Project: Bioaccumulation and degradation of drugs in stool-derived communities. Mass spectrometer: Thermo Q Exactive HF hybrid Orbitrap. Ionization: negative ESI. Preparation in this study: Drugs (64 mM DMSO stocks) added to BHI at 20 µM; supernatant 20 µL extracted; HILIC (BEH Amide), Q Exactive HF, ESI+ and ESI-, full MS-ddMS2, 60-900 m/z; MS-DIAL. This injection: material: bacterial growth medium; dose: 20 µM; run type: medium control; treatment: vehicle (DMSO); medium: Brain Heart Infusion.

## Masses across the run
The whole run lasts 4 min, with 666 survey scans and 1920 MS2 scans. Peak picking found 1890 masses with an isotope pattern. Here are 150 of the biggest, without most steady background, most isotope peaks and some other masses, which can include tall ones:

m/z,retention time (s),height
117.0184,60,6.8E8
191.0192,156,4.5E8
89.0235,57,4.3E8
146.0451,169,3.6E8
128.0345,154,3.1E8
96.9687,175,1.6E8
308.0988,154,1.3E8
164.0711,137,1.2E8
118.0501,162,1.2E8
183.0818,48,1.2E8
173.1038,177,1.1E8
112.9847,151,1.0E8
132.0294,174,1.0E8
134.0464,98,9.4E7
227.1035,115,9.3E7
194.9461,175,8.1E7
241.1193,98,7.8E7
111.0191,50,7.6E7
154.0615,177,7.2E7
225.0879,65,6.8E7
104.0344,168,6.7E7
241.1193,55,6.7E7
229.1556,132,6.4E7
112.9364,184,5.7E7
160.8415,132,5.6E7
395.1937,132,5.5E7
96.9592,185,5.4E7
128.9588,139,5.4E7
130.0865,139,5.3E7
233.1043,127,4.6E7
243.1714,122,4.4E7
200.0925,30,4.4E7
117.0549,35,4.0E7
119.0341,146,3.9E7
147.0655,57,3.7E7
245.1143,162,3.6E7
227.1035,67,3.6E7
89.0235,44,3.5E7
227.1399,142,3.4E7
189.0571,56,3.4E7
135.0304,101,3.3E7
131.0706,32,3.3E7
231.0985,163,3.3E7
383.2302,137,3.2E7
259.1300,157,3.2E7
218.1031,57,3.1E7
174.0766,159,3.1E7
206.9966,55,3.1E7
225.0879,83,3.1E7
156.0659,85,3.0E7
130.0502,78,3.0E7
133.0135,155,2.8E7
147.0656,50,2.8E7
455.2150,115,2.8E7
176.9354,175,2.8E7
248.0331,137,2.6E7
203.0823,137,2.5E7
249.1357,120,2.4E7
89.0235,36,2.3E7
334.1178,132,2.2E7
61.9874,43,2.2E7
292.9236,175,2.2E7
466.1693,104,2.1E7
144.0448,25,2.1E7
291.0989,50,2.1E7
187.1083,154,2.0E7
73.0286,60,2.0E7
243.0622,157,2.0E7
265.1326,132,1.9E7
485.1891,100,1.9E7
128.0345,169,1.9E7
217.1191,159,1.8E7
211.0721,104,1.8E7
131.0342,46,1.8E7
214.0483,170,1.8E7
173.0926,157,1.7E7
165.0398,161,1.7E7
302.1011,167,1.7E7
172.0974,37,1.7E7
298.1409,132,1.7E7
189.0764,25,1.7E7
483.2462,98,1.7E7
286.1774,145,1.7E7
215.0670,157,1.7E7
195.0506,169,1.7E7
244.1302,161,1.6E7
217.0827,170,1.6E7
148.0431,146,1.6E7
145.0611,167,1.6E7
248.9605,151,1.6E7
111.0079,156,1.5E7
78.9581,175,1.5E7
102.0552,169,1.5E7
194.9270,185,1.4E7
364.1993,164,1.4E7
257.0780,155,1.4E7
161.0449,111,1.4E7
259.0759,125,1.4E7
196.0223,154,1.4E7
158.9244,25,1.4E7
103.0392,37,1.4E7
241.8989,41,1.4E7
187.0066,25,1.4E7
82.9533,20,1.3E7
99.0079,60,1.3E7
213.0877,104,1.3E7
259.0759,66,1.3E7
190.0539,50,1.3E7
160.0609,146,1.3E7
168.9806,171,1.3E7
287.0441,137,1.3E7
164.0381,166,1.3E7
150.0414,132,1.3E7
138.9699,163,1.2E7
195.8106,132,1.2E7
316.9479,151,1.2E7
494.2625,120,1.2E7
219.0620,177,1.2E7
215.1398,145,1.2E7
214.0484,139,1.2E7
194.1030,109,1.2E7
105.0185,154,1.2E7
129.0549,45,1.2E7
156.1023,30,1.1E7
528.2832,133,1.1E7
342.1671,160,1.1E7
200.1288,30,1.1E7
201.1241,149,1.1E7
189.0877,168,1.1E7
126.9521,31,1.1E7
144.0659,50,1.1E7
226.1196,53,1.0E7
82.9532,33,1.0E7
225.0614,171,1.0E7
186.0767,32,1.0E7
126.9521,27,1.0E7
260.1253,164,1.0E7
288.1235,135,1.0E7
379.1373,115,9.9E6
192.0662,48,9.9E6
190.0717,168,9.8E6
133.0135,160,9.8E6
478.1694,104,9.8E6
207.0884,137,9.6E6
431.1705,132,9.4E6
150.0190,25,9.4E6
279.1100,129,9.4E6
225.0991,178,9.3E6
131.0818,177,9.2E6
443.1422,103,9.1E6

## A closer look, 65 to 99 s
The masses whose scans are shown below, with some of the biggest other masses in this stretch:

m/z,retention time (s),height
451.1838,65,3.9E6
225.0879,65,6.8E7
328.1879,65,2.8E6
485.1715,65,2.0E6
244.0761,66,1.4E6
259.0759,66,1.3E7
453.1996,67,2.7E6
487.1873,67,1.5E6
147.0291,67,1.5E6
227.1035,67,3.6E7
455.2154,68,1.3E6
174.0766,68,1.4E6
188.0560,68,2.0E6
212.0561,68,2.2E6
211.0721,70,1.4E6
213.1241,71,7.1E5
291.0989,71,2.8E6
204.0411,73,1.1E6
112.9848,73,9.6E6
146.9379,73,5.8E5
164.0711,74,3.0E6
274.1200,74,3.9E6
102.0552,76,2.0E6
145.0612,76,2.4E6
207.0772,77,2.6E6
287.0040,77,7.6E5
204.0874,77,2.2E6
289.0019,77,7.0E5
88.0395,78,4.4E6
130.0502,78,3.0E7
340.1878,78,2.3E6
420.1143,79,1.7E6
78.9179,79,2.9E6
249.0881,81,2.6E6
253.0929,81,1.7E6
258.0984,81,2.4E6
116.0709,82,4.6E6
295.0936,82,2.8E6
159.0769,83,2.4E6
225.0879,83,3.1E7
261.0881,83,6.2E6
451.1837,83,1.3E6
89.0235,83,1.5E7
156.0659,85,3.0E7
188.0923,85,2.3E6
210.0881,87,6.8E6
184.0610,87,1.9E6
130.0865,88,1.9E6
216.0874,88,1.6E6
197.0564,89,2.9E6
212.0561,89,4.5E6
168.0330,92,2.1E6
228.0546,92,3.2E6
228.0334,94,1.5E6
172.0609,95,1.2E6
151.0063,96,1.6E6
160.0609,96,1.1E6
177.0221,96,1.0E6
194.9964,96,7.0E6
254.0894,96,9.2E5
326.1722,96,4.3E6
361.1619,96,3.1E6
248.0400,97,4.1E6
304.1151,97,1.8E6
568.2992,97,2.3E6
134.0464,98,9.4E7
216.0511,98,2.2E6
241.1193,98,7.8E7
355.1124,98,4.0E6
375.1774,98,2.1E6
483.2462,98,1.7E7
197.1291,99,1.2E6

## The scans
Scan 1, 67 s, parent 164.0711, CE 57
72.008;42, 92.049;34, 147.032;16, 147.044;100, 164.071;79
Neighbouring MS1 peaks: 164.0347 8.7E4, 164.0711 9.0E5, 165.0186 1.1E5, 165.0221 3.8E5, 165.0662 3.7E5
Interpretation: C9H11NO2, seen as [M-H]-; assigned to Phenylalanine, NC(Cc1ccccc1)C(=O)O. Estimated probability 0.93. Likely class: Carboxylic acids and derivatives.
Peak assignments: 72.008 C2H2NO2- (loss of C7H8); 92.049 C6H6N- (loss of C3H4O2); 147.044 C9H7O2- (loss of NH3); 164.071 C9H10NO2- precursor
Structure candidates for C9H11NO2 [M-H]-, most likely first: 0.93 Phenylalanine, NC(Cc1ccccc1)C(=O)O; 0.07 other

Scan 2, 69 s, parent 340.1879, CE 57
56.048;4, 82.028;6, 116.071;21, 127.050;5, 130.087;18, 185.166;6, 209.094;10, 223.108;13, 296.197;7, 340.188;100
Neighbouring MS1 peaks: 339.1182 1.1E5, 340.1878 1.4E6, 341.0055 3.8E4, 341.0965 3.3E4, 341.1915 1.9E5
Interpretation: C16H26N3O5-; most likely C16H27N3O5 as [M-H]-. No structure assigned. Estimated probability 0.96.
Peak assignments: 82.028 C4H4NO-; 116.071 C5H10NO2-; 127.050 C5H7N2O2-; 130.087 C6H12NO2-; 185.166 C10H21N2O- (loss of C6H5NO4); 223.108 C11H15N2O3- (loss of C5H11NO2); 296.197 C15H26N3O3- (loss of CO2); 340.188 C16H26N3O5- precursor

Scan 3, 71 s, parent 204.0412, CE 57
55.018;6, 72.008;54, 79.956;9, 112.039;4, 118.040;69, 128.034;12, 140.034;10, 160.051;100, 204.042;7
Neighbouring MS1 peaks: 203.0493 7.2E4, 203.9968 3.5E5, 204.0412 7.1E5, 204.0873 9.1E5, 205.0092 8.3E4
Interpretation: C9H6N3O3-; most likely C9H7N3O3 as [M-H]-. No structure assigned. Estimated probability 0.88. The spectrum may be mixed.
Peak assignments: 55.018 C3H3O- (loss of C6H3N3O2); 72.008 C2H2NO2- (loss of C7H4N2O); 118.040 C6H4N3- (loss of C3H2O3); 160.051 C8H6N3O- (loss of CO2); 204.042 C9H6N3O3- precursor

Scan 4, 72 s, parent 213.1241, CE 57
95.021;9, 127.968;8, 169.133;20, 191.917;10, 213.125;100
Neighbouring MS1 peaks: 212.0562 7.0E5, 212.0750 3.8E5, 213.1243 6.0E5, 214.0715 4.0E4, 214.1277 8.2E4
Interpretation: C10H17N2O3-; most likely C10H18N2O3 as [M-H]-. No structure assigned.

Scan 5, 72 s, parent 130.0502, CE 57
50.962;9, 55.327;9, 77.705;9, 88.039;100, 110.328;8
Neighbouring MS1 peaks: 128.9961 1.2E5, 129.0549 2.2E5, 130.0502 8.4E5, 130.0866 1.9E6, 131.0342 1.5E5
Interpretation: Ion formula C5H8NO3-; adduct and structure open. This scan alone may not settle the call. Estimated probability 0.98. The spectrum may be mixed.
Peak assignments: 88.039 C3H6NO2- (loss of C2H2O)
Structure candidates for C5H9NO3 [M-H]-, most likely first: 0.20 N-acetylalanine, CC(=O)NC(C)C(=O)O; 0.07 N-Acetyl-beta-alanine, CC(=O)NCCC(=O)O; 0.73 other

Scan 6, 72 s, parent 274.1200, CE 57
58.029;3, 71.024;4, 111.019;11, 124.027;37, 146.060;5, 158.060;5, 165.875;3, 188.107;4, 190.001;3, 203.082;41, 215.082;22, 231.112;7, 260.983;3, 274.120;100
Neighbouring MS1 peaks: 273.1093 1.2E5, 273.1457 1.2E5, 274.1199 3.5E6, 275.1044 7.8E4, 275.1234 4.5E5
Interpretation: Likely Cyclo(S-Phe-S-Gln), NC(=O)CCC1NC(=O)C(Cc2ccccc2)NC1=O or a close isomer (C14H17N3O3, [M-H]-). Estimated probability 0.71. Likely class: Carboxylic acids and derivatives.
Peak assignments: 58.029 C2H4NO-; 71.024 C2H3N2O-; 111.019 C4H3N2O2- (loss of C10H13NO); 146.060 C9H8NO- (loss of C5H8N2O2); 158.060 C10H8NO- (loss of C4H8N2O2); 188.107 C12H14NO- (loss of C2H2N2O2); 203.082 C11H11N2O2- (loss of C3H5NO); 215.082 C12H11N2O2- (loss of C2H5NO); 231.112 C13H15N2O2- (loss of HNCO); 274.120 C14H16N3O3- precursor

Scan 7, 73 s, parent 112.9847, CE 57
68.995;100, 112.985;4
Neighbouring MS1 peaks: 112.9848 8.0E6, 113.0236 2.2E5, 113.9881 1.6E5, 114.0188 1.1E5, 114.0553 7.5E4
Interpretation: Likely Trifluoroacetic acid, O=C(O)C(F)(F)F (C2HF3O2, [M-H]-). This scan alone may not settle the call. Estimated probability 0.78.
Peak assignments: 68.995 CF3- (loss of CO2); 112.985 C2F3O2- precursor
Structure candidates for C2HF3O2 [M-H]-, most likely first: 0.78 Trifluoroacetic acid, O=C(O)C(F)(F)F; 0.22 other

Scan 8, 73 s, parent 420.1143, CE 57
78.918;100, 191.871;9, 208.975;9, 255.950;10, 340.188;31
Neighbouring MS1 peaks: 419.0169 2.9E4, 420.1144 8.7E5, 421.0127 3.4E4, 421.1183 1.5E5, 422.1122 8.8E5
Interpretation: Tentative composition C17H23BrN7O-. This scan alone may not settle the call. Estimated probability 0.80.
Peak assignments: 78.918 Br-; 340.188 C17H22N7O- (loss of HBr)

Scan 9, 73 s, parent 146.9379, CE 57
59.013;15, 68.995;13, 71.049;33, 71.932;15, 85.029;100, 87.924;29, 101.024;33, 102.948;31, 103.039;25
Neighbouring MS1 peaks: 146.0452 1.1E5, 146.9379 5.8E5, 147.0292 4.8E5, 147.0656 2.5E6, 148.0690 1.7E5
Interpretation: Neutral losses: CO2 to 102.948. Formula: undetermined. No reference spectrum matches. The spectrum may be mixed.

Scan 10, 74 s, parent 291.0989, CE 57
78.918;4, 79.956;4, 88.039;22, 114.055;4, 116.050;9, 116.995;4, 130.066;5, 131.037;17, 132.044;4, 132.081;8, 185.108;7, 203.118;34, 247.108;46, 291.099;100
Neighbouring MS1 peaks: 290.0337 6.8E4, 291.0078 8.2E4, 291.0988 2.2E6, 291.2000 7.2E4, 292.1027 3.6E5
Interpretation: Tentative composition C14H15N2O5-. Estimated probability 0.56.
Peak assignments: 88.039 C3H6NO2-; 114.055 C5H8NO2- (loss of C9H7NO3); 116.050 C8H6N- (loss of C6H9NO5); 116.995 C2HN2O4- (loss of C12H14O); 130.066 C9H8N- (loss of C5H7NO5); 132.044 C8H6NO- (loss of C6H9NO4); 132.081 C9H10N- (loss of C5H5NO5); 185.108 C12H13N2- (loss of C2H2O5); 203.118 C12H15N2O- (loss of C2O4); 247.108 C13H15N2O3- (loss of CO2); 291.099 C14H15N2O5- precursor

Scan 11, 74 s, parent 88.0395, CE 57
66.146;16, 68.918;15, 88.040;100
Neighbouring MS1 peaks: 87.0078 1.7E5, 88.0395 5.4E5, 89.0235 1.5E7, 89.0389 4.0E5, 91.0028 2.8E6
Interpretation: Tentative composition C3H6NO2-. Possibly formed in the source.

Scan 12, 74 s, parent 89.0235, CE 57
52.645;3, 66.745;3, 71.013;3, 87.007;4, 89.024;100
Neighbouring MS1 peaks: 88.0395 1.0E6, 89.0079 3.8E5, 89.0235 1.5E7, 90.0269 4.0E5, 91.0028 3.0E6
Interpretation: Ion formula C3H5O3-; adduct and structure open. This scan alone may not settle the call.

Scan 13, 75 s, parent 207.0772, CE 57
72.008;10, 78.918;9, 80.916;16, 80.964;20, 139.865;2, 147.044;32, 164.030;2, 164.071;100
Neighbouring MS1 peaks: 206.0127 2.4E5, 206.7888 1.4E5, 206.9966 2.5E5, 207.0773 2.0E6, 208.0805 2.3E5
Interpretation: Likely N-carbamoylphenylalanine, NC(=O)NC(Cc1ccccc1)C(=O)O (C10H12N2O3, [M-H]-). Estimated probability 0.77. Likely class: Carboxylic acids and derivatives.
Peak assignments: 72.008 C2H2NO2- (loss of C8H9NO); 147.044 C9H7O2- (piece *C(Cc1ccccc1)C(=O)O); 164.071 C9H10NO2- (loss of HNCO)
Structure candidates for C10H12N2O3 [M-H]-, most likely first: 0.77 N-carbamoylphenylalanine, NC(=O)NC(Cc1ccccc1)C(=O)O; 0.23 other

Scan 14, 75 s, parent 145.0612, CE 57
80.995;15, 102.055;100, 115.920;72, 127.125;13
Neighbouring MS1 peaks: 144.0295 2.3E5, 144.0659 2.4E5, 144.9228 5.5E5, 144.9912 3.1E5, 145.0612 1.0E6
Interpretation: Ion formula C5H9N2O3-; adduct and structure open. This scan alone may not settle the call. Much of the strong signal is not assigned to this ion. The spectrum may be mixed.

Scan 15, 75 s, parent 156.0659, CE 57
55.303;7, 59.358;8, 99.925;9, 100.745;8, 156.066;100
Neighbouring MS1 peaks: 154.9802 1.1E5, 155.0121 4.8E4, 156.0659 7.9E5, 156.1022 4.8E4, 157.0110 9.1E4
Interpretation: Tentative composition C7H10NO3-. This scan alone may not settle the call.

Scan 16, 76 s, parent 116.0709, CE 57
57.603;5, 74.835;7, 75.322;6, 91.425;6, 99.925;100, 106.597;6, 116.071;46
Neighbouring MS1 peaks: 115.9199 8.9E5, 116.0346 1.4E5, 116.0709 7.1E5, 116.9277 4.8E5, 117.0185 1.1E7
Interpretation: Comes out with scan 2, which has this ion among its fragments, so it may be a piece formed before the scan. From this scan alone: Ion formula C5H10NO2-; adduct and structure open. This scan alone may not settle the call. The spectrum may be mixed.

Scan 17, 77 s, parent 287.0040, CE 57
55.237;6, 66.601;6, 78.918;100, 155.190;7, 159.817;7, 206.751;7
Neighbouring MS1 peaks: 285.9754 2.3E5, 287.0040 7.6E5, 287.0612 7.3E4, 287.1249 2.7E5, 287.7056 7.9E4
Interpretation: [M-H]- of C10H13BrN2O3; best candidate, uncertain: Propallylonal, C=C(Br)CC1(C(C)C)C(=O)NC(=O)NC1=O. This scan alone may not settle the call. Estimated probability 0.61.
Peak assignments: 78.918 Br-
Structure candidates for C10H13BrN2O3 [M-H]-, most likely first: 0.61 Propallylonal, C=C(Br)CC1(C(C)C)C(=O)NC(=O)NC1=O; 0.39 other

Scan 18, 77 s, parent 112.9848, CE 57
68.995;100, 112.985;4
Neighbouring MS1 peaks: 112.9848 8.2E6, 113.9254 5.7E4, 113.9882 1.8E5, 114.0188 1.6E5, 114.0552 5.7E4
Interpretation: Likely Trifluoroacetic acid, O=C(O)C(F)(F)F (C2HF3O2, [M-H]-). This scan alone may not settle the call. Estimated probability 0.77.
Peak assignments: 68.995 CF3- (loss of CO2); 112.985 C2F3O2- precursor
Structure candidates for C2HF3O2 [M-H]-, most likely first: 0.77 Trifluoroacetic acid, O=C(O)C(F)(F)F; 0.23 other

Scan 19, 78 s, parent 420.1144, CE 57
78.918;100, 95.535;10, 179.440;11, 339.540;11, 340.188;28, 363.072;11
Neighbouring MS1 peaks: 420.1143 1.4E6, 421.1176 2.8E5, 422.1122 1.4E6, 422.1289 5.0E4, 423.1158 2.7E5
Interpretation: Tentative composition C17H23BrN7O-. This scan alone may not settle the call. Estimated probability 0.80.
Peak assignments: 78.918 Br-; 340.188 C17H22N7O- (loss of HBr)

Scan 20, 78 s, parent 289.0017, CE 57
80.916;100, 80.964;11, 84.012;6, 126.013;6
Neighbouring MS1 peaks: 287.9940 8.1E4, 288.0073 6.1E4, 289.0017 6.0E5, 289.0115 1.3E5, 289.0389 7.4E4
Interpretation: Reads as inorganic or metal-containing ion. Estimated probability 0.65.

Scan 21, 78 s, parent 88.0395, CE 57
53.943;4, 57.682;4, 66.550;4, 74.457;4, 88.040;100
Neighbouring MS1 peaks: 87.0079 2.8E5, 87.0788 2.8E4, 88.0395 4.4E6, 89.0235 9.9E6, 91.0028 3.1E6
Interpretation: Ion formula C3H6NO2-; adduct and structure open. Possibly formed in the source.

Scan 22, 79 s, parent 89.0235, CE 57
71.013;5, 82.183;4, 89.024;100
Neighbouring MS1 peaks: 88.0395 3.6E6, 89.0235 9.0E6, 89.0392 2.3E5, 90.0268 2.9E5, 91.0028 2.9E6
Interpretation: C3H5O3-; most likely C3H6O3 as [M-H]-. No structure assigned. This scan alone may not settle the call. Estimated probability 0.92.
Peak assignments: 71.013 C3H3O2- (loss of H2O); 89.024 C3H5O3- precursor

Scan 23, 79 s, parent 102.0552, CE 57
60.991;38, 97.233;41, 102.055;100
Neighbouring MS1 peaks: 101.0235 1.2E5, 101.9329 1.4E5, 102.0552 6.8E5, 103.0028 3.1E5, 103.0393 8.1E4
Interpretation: Tentative composition C4H8NO2-. Possibly formed in the source.

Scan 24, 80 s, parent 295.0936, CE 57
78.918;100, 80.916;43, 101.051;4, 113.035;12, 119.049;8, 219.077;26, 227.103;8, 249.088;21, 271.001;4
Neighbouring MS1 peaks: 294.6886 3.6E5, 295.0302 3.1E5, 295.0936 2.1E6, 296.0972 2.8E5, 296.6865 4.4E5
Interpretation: Tentative composition C13H15N2O6-. Much of the strong signal is not assigned to this ion.

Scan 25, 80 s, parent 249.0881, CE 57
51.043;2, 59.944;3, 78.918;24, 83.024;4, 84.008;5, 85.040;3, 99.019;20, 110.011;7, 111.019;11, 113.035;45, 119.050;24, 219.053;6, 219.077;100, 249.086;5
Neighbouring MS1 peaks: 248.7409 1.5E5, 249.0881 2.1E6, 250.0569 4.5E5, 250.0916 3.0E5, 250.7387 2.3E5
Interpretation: Comes out with scan 24, whose fragments include this mass, so it may be a piece formed before the scan. Going by this scan only: Likely Cyclo-(D-seryl-tyrosyl), O=C1NC(Cc2ccc(O)cc2)C(=O)NC1CO or a close isomer (C12H14N2O4, [M-H]-). Estimated probability 0.75.
Peak assignments: 83.024 C3H3N2O- (loss of C9H10O3); 84.008 C3H2NO2- (loss of C9H11NO2); 99.019 C3H3N2O2- (loss of C9H10O2); 111.019 C4H3N2O2- (loss of C8H10O2); 113.035 C4H5N2O2- (loss of C8H8O2); 119.050 C8H7O- (loss of C4H6N2O3); 219.077 C11H11N2O3- (loss of CH2O); 249.086 C12H13N2O4- precursor

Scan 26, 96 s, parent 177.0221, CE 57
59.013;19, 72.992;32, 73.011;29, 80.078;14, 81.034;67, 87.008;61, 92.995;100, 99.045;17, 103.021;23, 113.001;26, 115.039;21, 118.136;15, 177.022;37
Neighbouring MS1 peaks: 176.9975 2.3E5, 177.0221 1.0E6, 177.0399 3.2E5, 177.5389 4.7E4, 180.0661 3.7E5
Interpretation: Tentative composition C6H9O4S-. Estimated probability 0.57.
Peak assignments: 59.013 C2H3O2- (loss of C4H6O2S); 72.992 C2HO3- (loss of C4H8OS); 73.011 C3H5S- (loss of C3H4O4); 81.034 C5H5O- (loss of CH4O3S); 87.008 C3H3O3- (loss of C3H6OS); 99.045 C5H7O2- (loss of CH2O2S); 103.021 C4H7OS- (loss of C2H2O3); 115.039 C5H7O3- (loss of CH2OS); 177.022 C6H9O4S- precursor

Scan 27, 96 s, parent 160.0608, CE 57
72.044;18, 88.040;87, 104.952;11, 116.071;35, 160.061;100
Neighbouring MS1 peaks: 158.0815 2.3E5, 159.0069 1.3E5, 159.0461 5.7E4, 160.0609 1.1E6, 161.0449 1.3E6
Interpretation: Likely 2-(2-hydroxypropanoylamino)propanoic acid, CC(O)C(=O)NC(C)C(=O)O (C6H11NO4, [M-H]-). Estimated probability 0.73.
Peak assignments: 72.044 C3H6NO- (loss of C3H4O3); 88.040 C3H6NO2- (loss of C3H4O2); 116.071 C5H10NO2- (loss of CO2); 160.061 C6H10NO4- precursor
Structure candidates for C6H11NO4 [M-H]-, most likely first: 0.73 2-(2-hydroxypropanoylamino)propanoic acid, CC(O)C(=O)NC(C)C(=O)O; 0.27 other

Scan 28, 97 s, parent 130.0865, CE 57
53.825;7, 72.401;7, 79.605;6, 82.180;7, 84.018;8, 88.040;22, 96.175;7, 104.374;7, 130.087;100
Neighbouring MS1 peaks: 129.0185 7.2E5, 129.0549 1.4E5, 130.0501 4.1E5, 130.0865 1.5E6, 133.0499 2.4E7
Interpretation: Ion formula C6H12NO2-; adduct and structure open. This scan alone may not settle the call.

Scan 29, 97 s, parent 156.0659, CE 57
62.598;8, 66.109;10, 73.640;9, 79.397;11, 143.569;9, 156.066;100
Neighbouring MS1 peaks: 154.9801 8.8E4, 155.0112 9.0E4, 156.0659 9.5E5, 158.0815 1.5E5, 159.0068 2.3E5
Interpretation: Tentative composition C7H10NO3-. This scan alone may not settle the call.

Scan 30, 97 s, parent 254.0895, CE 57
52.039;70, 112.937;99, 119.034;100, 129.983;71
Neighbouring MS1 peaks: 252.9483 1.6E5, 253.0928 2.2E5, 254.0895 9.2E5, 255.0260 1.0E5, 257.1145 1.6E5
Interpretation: Tentative composition C9H12N5O4-. Much of the strong signal is not assigned to this ion.

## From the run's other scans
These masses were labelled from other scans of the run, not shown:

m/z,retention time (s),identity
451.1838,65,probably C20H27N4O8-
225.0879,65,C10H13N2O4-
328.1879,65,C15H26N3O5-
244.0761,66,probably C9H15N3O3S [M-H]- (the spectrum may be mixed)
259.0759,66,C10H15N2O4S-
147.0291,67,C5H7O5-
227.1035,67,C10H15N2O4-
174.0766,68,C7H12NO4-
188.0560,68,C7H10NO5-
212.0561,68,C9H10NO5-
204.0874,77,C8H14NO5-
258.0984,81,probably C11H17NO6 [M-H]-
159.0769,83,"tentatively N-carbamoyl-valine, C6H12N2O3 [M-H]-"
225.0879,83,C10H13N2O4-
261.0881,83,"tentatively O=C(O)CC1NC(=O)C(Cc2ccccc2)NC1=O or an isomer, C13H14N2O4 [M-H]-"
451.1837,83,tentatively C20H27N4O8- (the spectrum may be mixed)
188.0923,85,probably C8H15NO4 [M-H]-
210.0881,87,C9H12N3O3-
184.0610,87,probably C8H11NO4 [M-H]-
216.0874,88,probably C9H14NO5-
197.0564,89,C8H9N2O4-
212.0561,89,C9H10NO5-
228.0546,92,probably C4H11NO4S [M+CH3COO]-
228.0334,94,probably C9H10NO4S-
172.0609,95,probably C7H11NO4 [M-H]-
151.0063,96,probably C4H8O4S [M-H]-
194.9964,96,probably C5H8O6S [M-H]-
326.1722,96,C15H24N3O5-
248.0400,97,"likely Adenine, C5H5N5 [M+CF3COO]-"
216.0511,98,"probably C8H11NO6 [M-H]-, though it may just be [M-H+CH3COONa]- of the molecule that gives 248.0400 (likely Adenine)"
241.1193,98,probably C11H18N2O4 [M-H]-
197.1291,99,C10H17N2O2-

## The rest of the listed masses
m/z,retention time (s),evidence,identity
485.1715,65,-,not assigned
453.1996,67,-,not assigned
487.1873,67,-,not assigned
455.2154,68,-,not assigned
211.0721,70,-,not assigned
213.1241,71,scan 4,probably C10H18N2O3 [M-H]-
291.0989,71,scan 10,tentatively C14H15N2O5-
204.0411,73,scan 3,probably C9H7N3O3 [M-H]- (the spectrum may be mixed)
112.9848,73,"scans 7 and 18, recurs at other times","likely Trifluoroacetic acid, C2HF3O2 [M-H]-, usually a lab contaminant (perhaps background, or a peak's tail)"
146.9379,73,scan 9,not assigned
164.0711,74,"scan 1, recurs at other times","Phenylalanine, C9H11NO2 [M-H]- (perhaps background, or a peak's tail)"
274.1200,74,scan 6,"likely Cyclo(S-Phe-S-Gln) or an isomer, C14H17N3O3 [M-H]-"
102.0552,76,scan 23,tentatively C4H8NO2-
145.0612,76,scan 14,probably C5H9N2O3- (the spectrum may be mixed)
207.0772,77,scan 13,"likely N-carbamoylphenylalanine, C10H12N2O3 [M-H]-"
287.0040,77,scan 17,"tentatively Propallylonal, C10H13BrN2O3 [M-H]-"
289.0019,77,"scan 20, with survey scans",probably an isotope peak of 287.0040
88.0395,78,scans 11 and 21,tentatively C3H6NO2-
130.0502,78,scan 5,probably C5H8NO3- (the spectrum may be mixed)
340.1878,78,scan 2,probably C16H27N3O5 [M-H]-
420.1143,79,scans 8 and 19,tentatively C17H23BrN7O-
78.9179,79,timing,probably an in-source fragment of the molecule that gives 420.1143 (tentatively C17H23BrN7O-)
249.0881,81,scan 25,"likely Cyclo-(D-seryl-tyrosyl) or an isomer, C12H14N2O4 [M-H]-"
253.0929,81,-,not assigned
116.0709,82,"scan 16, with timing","C5H10NO2-, probably an in-source fragment of the molecule that gives 340.1878 (C16H27N3O5)"
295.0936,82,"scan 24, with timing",probably [M+HCOO]- of the molecule that gives 249.0881 (likely Cyclo-(D-seryl-tyrosyl) or an isomer)
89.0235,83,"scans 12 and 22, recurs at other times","probably C3H6O3 [M-H]- (perhaps background, or a peak's tail)"
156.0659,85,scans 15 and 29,tentatively C7H10NO3-
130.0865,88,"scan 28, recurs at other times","probably C6H12NO2- (perhaps background, or a peak's tail)"
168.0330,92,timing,probably [M-H]- of the molecule that gives 228.0546 (C4H11NO4S)
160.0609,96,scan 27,"likely 2-(2-hydroxypropanoylamino)propanoic acid, C6H11NO4 [M-H]-"
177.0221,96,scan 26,tentatively C6H9O4S-
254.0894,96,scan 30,tentatively C9H12N5O4- (the spectrum may be mixed)
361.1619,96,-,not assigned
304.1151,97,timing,probably [M+NO3]- of the molecule that gives 241.1193 (C11H18N2O4)
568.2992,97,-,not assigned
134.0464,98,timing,probably [M-H]- of the molecule that gives 248.0400 (likely Adenine)
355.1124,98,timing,probably [M+CF3COO]- of the molecule that gives 241.1193 (C11H18N2O4)
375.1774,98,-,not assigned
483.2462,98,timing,probably [2M-H]- of the molecule that gives 241.1193 (C11H18N2O4)

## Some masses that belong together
- At 78 s, 2 masses probably come from one molecule, C16H27N3O5: 340.1878 [M-H]- and 116.0709 fragment.
- At 81 s, 2 masses probably come from one molecule, likely Cyclo-(D-seryl-tyrosyl) or an isomer (C12H14N2O4): 249.0881 [M-H]- and 295.0936 [M+HCOO]-.
- At 92 s, 2 masses probably come from one molecule, C4H11NO4S: 228.0546 [M+CH3COO]- and 168.0330 [M-H]-.
- At 97 s, 2 masses probably come from one molecule, likely Adenine (C5H5N5): 248.0400 [M+CF3COO]- and 134.0464 [M-H]-.
- At 98 s, 4 masses probably come from one molecule, C11H18N2O4: 241.1193 [M-H]-, 304.1151 [M+NO3]-, 355.1124 [M+CF3COO]- and 483.2462 [2M-H]-.